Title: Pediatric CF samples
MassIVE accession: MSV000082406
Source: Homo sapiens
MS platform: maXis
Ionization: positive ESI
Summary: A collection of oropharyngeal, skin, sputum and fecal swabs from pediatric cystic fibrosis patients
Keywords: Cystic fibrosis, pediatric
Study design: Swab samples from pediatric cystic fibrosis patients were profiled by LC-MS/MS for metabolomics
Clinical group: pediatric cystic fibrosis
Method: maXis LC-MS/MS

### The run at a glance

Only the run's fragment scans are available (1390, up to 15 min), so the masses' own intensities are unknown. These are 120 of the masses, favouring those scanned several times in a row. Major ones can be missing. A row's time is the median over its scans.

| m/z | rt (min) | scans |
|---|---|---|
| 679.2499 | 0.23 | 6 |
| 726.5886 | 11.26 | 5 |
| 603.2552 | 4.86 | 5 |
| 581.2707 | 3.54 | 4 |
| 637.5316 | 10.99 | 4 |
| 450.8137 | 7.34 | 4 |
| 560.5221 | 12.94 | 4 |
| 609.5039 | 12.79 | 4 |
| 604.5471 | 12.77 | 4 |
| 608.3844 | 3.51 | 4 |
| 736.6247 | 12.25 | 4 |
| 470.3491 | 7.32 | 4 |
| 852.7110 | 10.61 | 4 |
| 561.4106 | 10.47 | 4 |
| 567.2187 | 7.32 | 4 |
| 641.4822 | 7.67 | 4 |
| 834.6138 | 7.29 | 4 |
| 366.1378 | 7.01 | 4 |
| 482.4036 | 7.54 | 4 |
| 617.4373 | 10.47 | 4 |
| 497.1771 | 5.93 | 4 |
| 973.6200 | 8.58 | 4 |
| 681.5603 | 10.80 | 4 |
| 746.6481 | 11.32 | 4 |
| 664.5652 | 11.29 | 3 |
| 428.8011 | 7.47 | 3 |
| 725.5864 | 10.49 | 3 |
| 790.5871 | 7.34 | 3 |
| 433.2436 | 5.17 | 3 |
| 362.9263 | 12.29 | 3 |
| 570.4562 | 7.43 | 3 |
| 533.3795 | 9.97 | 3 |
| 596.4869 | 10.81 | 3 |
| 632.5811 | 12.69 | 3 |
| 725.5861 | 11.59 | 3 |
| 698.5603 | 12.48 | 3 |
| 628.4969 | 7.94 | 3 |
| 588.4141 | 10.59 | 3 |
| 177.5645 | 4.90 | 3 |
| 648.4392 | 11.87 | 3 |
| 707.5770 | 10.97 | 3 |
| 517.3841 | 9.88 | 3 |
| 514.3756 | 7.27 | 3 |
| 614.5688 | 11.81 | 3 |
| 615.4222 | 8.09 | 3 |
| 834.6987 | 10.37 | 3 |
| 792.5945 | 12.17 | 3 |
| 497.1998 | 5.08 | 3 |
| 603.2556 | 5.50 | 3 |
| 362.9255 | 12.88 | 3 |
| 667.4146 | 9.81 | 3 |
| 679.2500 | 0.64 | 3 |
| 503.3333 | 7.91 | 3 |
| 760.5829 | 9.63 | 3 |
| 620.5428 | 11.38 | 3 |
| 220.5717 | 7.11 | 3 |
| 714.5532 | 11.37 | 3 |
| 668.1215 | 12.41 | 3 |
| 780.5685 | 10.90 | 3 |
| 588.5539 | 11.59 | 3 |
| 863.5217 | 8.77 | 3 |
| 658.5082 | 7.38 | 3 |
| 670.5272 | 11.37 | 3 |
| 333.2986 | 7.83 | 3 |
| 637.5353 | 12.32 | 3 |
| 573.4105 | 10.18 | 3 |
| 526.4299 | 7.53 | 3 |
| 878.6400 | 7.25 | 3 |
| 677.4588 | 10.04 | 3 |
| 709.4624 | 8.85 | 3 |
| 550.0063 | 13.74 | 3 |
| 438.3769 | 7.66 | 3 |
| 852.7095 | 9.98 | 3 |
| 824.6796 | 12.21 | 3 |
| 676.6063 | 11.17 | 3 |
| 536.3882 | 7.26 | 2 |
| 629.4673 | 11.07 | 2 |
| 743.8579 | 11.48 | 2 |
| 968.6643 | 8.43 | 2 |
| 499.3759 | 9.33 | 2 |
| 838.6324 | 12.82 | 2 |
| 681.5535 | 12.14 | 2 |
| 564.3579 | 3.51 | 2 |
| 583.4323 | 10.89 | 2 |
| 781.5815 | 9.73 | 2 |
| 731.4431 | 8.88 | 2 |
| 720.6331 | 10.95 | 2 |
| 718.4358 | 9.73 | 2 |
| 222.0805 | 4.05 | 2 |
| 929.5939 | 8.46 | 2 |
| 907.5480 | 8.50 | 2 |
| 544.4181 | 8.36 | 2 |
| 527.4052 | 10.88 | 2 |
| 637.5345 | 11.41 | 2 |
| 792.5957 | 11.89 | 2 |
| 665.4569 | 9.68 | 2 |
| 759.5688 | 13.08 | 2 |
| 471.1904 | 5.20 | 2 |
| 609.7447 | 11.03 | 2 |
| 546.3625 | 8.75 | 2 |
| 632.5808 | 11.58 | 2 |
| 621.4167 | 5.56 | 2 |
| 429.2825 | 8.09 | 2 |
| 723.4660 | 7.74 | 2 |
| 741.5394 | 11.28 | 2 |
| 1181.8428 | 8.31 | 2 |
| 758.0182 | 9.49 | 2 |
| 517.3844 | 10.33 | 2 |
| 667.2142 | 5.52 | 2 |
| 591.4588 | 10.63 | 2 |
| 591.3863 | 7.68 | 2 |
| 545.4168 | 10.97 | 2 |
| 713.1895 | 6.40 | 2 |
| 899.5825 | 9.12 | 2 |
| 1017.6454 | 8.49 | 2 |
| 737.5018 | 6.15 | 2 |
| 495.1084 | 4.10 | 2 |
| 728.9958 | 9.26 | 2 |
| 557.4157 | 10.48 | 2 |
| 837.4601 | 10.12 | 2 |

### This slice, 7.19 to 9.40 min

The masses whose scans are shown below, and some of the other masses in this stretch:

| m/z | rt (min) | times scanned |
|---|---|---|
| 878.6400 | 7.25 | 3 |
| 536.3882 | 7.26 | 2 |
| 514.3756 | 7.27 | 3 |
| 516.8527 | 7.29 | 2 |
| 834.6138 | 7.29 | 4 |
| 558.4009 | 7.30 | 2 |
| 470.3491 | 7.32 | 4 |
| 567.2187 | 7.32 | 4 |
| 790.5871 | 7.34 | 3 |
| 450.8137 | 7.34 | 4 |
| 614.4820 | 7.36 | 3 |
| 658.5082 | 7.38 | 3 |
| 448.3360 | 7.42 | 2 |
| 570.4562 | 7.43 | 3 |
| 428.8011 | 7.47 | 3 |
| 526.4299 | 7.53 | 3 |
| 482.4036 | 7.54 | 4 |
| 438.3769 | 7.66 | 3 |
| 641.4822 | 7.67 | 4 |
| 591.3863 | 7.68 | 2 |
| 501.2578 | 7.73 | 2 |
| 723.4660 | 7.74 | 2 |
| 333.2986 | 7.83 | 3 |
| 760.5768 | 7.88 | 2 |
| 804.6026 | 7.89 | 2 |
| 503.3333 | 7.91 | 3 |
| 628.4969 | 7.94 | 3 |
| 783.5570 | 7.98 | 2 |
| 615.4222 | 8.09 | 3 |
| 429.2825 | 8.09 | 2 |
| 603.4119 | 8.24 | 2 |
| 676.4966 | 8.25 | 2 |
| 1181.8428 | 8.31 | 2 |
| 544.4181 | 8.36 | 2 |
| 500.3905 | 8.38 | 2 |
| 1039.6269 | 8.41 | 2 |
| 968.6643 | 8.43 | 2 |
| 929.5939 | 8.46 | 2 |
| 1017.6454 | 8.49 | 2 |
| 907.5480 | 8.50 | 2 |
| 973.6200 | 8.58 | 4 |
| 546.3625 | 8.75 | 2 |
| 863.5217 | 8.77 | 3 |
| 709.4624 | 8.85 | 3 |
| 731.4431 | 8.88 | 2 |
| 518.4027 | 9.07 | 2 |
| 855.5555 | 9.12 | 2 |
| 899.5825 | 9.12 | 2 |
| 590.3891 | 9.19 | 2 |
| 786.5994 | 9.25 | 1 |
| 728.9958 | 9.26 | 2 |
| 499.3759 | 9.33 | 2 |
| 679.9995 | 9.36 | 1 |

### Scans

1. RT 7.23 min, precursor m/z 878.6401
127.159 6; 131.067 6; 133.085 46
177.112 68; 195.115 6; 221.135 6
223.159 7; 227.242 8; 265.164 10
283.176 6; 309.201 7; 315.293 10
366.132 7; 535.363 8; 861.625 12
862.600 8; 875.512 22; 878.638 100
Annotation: Best ion formula, uncertain: C43H92NO16+.
Peaks:
- 878.638: precursor
- 265.164: C12H25O6+
- 177.112: C8H17O4+
- 133.085: C6H13O3+
Ranked candidates for C43H88O16 [M+NH4]+:
- CCCCCCCCCCCCCOCCOCCOCCOCCOCCOCCOCCOCCOCCOCCOCCOCCOCCOCCOCCO (13%)
- CC(C)CCCCCCCCCCOCCOCCOCCOCCOCCOCCOCCOCCOCCOCCOCCOCCOCCOCCOCCO (4%)
- other (83%)

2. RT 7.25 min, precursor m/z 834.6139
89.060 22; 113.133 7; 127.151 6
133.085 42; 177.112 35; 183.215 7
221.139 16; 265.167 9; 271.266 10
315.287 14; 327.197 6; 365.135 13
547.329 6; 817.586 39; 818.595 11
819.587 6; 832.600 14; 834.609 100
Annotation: Best ion formula, uncertain: C41H88NO15+.
Peaks:
- 834.609: precursor
- 817.586: C41H85O15+ (NH3 lost)
- 547.329: C24H51O13+
- 327.197: C24H25N+•
- 315.287: C19H39O3+
- 265.167: C15H23NO3+•
- 221.139: C10H21O5+
- 177.112: C8H17O4+
- 133.085: C6H13O3+
- 113.133: C8H17+
- 89.060: C4H9O2+

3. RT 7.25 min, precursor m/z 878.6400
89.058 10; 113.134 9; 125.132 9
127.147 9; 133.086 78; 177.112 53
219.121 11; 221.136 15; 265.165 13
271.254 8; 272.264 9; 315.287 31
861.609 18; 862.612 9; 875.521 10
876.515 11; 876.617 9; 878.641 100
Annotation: [M+NH4]+ of C43H88O16; a weak lead is CCCCCCCCCCCCCOCCOCCOCCOCCOCCOCCOCCOCCOCCOCCOCCOCCOCCOCCOCCO or something close to it. A better scan would help confirm this.
Peaks:
- 878.641: precursor
- 861.609: C43H89O16+ (NH3 lost)
- 265.165: C12H25O6+
- 177.112: C8H17O4+
- 133.086: C6H13O3+
- 127.147: C9H19+
- 125.132: C9H17+

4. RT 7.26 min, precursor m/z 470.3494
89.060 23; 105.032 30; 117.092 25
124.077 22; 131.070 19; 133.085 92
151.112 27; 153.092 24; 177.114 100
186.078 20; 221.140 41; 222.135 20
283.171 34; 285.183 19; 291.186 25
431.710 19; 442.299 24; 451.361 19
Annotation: By mass alone: 151.112 C10H15O+, 131.070 C6H11O3+, 89.060 C4H9O2+. Possible markers: 89.060 (polyethylene glycol unit).

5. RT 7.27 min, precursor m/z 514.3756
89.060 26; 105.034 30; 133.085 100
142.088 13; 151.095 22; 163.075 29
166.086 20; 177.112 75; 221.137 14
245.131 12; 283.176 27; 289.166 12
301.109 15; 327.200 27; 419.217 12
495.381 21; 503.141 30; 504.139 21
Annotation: By mass alone: 166.086 C9H12NO2+, 89.060 C4H9O2+. Possible markers: 89.060 (polyethylene glycol unit).

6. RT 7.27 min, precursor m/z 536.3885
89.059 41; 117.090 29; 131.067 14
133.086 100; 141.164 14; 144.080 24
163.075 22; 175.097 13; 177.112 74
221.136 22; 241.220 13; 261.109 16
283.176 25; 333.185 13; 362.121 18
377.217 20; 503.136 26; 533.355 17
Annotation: By mass alone: 144.080 C10H10N+, 141.164 C10H21+, 133.086 C6H13O3+. Possible markers: 133.086 (polyethylene glycol unit).

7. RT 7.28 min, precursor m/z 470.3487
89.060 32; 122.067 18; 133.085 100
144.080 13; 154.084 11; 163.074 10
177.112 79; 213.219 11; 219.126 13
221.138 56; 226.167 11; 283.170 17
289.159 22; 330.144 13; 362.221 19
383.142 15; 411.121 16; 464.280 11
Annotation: By mass alone: 144.080 C10H10N+, 89.060 C4H9O2+. Possible markers: 89.060 (polyethylene glycol unit).

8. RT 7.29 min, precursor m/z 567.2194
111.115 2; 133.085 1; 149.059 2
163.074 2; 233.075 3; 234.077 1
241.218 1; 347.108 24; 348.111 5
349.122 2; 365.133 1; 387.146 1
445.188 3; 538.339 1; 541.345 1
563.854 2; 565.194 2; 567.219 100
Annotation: Best ion formula, uncertain: C29H36NaO10+. A better scan would help confirm this.
Peaks:
- 567.219: precursor
- 365.133: C20H22NaO5+
- 347.108: C16H20NaO7+
- 149.059: C9H9O2+
- 133.085: C6H13O3+

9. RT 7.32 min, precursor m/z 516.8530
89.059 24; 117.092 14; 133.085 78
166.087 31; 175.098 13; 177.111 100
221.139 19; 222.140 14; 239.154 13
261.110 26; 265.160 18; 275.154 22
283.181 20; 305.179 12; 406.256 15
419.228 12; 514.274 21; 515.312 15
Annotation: By mass alone: 166.087 C9H12NO2+, 89.059 C4H9O2+. Possible markers: 89.059 (polyethylene glycol unit).

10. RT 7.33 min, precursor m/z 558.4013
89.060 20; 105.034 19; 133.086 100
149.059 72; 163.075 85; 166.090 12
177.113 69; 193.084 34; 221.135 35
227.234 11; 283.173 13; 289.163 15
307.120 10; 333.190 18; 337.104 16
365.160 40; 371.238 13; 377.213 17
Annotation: By mass alone: 133.086 C6H13O3+, 89.060 C4H9O2+. Possible markers: 133.086 (polyethylene glycol unit), 89.060 (polyethylene glycol unit).

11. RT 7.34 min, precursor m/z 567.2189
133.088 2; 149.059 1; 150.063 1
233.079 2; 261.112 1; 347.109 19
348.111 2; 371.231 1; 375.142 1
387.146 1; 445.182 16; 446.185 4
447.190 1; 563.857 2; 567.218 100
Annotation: Likely formula C29H36O10 ([M+Na]+, ion C29H36NaO10+).
Peaks:
- 567.218: precursor
- 347.109: C16H20NaO7+
- 261.112: C15H17O4+
- 233.079: C11H14NaO4+
- 149.059: C9H9O2+

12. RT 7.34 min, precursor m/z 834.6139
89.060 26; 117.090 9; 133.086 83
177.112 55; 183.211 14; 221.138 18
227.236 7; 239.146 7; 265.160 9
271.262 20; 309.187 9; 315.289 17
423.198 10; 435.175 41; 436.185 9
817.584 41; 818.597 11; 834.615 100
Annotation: Best ion formula, uncertain: C41H88NO15+.
Peaks:
- 834.615: precursor
- 817.584: C41H85O15+ (NH3 lost)
- 423.198: C22H31O8+
- 315.289: C19H39O3+
- 271.262: C17H35O2+
- 227.236: C15H31O+
- 221.138: C10H21O5+
- 177.112: C8H17O4+
- 133.086: C6H13O3+
- 117.090: C6H13O2+
- 89.060: C4H9O2+
Ranked candidates for C41H84O15 [M+NH4]+:
- CCCCCCCCCCCCCOCCOCCOCCOCCOCCOCCOCCOCCOCCOCCOCCOCCOCCOCCO (33%)
- CC(C)CCCCCCCCCCOCCOCCOCCOCCOCCOCCOCCOCCOCCOCCOCCOCCOCCOCCO (8%)
- other (59%)

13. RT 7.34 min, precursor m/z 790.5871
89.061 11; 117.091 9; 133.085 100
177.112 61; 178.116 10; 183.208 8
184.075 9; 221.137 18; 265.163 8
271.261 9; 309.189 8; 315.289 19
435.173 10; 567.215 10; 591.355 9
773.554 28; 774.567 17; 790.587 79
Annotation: Best ion formula, uncertain: C39H84NO14+.
Peaks:
- 790.587: precursor
- 591.355: C26H55O14+
- 315.289: C19H39O3+
- 309.189: C14H29O7+
- 271.261: C17H35O2+
- 265.163: C12H25O6+
- 221.137: C10H21O5+
- 184.075: C12H10NO+
- 177.112: C8H17O4+
- 133.085: C6H13O3+
- 117.091: C6H13O2+
Ranked candidates for C39H80O14 [M+NH4]+:
- CCCCCCCCCCCCCOCCOCCOCCOCCOCCOCCOCCOCCOCCOCCOCCOCCOCCO (22%)
- CC(C)CCCCCCCCCCOCCOCCOCCOCCOCCOCCOCCOCCOCCOCCOCCOCCOCCO (4%)
- other (74%)

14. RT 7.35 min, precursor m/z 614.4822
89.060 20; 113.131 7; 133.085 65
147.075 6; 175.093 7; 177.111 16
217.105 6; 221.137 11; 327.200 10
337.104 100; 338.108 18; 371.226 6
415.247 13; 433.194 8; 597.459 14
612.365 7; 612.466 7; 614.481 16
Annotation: Best ion formula, uncertain: C31H68NO10+.

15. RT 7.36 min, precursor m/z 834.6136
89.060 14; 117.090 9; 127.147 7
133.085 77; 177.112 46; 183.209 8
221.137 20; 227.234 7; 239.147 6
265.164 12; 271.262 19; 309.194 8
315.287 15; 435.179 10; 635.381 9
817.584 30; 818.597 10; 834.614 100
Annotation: Best ion formula, uncertain: C41H88NO15+.
Peaks:
- 834.614: precursor
- 817.584: C41H85O15+ (NH3 lost)
- 635.381: C28H59O15+
- 315.287: C19H39O3+
- 309.194: C17H27NO4+•
- 271.262: C17H35O2+
- 265.164: C12H25O6+
- 221.137: C10H21O5+
- 177.112: C8H17O4+
- 133.085: C6H13O3+
- 127.147: C9H19+
- 117.090: C6H13O2+
- 89.060: C4H9O2+
Ranked candidates for C41H84O15 [M+NH4]+:
- CCCCCCCCCCCCCOCCOCCOCCOCCOCCOCCOCCOCCOCCOCCOCCOCCOCCOCCO (33%)
- CC(C)CCCCCCCCCCOCCOCCOCCOCCOCCOCCOCCOCCOCCOCCOCCOCCOCCOCCO (8%)
- other (59%)

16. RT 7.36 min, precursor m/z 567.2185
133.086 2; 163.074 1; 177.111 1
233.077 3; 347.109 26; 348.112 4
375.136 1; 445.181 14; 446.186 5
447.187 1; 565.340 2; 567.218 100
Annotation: Likely formula C29H36O10 ([M+Na]+, ion C29H36NaO10+).
Peaks:
- 567.218: precursor
- 445.181: C22H30NaO8+
- 347.109: C16H20NaO7+
- 233.077: C11H14NaO4+
- 177.111: C8H17O4+
- 163.074: C10H11O2+
- 133.086: C6H13O3+

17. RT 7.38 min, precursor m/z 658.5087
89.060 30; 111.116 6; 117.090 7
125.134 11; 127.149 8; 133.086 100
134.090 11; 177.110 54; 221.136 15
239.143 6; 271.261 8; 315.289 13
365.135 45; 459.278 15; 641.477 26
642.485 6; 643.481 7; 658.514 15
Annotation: Ion formula C33H72NO11+; adduct and structure open. A better scan would help confirm this.

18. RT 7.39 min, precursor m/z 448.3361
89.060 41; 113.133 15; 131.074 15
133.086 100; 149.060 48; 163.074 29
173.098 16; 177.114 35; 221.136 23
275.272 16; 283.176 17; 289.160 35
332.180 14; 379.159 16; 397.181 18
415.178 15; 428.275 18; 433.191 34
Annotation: By mass alone: 133.086 C6H13O3+, 89.060 C4H9O2+. Possible markers: 133.086 (polyethylene glycol unit), 89.060 (polyethylene glycol unit).

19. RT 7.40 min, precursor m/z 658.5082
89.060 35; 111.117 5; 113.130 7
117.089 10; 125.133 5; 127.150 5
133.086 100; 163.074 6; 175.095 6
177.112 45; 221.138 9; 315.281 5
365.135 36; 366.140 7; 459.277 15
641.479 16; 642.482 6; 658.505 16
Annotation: Likely formula C33H68O11 ([M+NH4]+, ion C33H72NO11+). Class: Organooxygen compounds.
Peaks:
- 658.505: precursor
- 641.479: C33H69O11+ (NH3 lost)
- 459.277: C20H43O11+
- 221.138: C10H21O5+
- 177.112: C8H17O4+
- 175.095: C8H15O4+
- 133.086: C6H13O3+
- 111.117: C8H15+
- 89.060: C4H9O2+
Ranked candidates for C33H68O11 [M+NH4]+:
- C13-Alcohol-10-ethoxylate, CCCCCCCCCCCCCOCCOCCOCCOCCOCCOCCOCCOCCOCCOCCO (26%)
- CC(C)CCCCCCCCCCOCCOCCOCCOCCOCCOCCOCCOCCOCCOCCO (9%)
- other (65%)

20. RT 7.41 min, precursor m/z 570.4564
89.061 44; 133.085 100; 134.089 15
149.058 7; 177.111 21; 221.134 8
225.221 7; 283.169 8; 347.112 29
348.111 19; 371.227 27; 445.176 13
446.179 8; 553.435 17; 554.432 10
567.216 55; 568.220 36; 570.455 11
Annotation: Best ion formula, uncertain: C29H64NO9+. A better scan would help confirm this.

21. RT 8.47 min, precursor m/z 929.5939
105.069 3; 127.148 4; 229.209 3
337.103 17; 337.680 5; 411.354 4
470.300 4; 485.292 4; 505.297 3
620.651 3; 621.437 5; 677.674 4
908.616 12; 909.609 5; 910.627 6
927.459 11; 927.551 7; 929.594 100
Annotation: By mass alone: 127.148 C9H19+.

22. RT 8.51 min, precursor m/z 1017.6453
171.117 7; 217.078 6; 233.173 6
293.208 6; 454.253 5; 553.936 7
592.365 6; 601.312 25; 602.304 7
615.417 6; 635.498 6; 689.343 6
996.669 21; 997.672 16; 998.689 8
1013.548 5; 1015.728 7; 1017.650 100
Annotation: By mass alone: 171.117 C13H15+.

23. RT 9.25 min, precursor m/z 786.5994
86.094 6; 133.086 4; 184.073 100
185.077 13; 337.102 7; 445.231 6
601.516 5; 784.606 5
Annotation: Ion formula C44H85NO8P+; adduct and structure open. Class: Glycerophospholipids.
Peaks:
- 601.516: C39H69O4+
- 184.073: C5H15NO4P+

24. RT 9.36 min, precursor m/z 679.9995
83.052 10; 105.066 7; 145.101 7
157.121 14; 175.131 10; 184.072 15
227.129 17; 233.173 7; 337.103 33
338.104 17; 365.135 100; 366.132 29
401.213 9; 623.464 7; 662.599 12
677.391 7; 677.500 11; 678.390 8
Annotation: By mass alone: 145.101 C11H13+, 105.066 C3H9N2O2+.

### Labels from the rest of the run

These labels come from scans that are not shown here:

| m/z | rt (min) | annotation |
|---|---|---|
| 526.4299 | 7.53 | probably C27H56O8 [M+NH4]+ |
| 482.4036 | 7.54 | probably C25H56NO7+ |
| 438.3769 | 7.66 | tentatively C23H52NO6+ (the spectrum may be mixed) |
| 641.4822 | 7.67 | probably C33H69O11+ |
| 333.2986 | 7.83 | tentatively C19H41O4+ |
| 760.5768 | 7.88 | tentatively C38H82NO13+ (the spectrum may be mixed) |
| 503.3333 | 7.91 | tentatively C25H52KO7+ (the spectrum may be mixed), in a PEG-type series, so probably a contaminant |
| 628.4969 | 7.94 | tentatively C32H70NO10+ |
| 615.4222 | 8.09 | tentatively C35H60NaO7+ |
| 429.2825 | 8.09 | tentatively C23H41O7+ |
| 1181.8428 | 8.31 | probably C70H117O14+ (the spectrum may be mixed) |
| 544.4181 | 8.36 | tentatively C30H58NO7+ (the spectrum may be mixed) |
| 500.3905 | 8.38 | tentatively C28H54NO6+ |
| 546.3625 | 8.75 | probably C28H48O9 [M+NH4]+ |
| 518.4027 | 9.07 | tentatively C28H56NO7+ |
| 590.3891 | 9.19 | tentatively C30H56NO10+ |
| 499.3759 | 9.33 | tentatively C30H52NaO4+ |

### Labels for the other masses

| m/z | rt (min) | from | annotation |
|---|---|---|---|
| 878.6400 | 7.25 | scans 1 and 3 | tentatively CCCCCCCCCCCCCOCCOCCOCCOCCOCCOCCOCCOCCOCCOCCOCCOCCOCCOCCOCCO or an isomer, C43H88O16 [M+NH4]+, usually a lab contaminant |
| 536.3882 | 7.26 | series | probably a PEG-type polymer or detergent, one of a series with steps of C2H4O |
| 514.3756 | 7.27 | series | probably a PEG-type polymer or detergent, one of a series with steps of C2H4O |
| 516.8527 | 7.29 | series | probably a PEG-type polymer or detergent, one of a series with steps of C2H4O |
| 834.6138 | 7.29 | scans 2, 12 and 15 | tentatively C41H88NO15+ |
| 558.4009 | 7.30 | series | probably a PEG-type polymer or detergent, one of a series with steps of C2H4O |
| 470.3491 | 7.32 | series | probably a PEG-type polymer or detergent, one of a series with steps of C2H4O |
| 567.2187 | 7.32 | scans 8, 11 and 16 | probably C29H36O10 [M+Na]+ |
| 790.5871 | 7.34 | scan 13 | tentatively C39H84NO14+ |
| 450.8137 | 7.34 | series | probably a PEG-type polymer or detergent, one of a series with steps of C2H4O |
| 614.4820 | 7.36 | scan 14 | tentatively C31H68NO10+ |
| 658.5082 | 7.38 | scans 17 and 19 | probably C33H68O11 [M+NH4]+ |
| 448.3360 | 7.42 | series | probably a PEG-type polymer or detergent, one of a series with steps of C2H4O |
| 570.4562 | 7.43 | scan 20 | tentatively C29H64NO9+ |
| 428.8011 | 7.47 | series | probably a PEG-type polymer or detergent, one of a series with steps of C2H4O |
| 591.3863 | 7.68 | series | probably a PEG-type polymer or detergent, one of a series with steps of C2H4O |
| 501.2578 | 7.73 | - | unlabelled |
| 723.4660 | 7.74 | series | probably a PEG-type polymer or detergent, one of a series with steps of C2H4O |
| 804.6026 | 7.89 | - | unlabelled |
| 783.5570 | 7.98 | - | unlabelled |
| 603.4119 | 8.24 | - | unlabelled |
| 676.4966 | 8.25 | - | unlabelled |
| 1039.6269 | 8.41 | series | probably a PEG-type polymer or detergent, one of a series with steps of C2H4O |
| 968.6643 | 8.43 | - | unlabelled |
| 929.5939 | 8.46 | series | probably a PEG-type polymer or detergent, one of a series with steps of C2H4O |
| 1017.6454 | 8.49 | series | probably a PEG-type polymer or detergent, one of a series with steps of C2H4O |
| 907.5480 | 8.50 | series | probably a PEG-type polymer or detergent, one of a series with steps of C2H4O |
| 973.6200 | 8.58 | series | probably a PEG-type polymer or detergent, one of a series with steps of C2H4O |
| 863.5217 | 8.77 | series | probably a PEG-type polymer or detergent, one of a series with steps of C2H4O |
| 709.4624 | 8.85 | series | probably a PEG-type polymer or detergent, one of a series with steps of C2H4O |
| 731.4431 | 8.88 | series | probably a PEG-type polymer or detergent, one of a series with steps of C2H4O |
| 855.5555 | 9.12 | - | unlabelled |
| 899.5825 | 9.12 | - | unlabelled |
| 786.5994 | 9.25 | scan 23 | C44H85NO8P+ |
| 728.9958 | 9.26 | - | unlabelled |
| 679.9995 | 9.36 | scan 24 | unlabelled |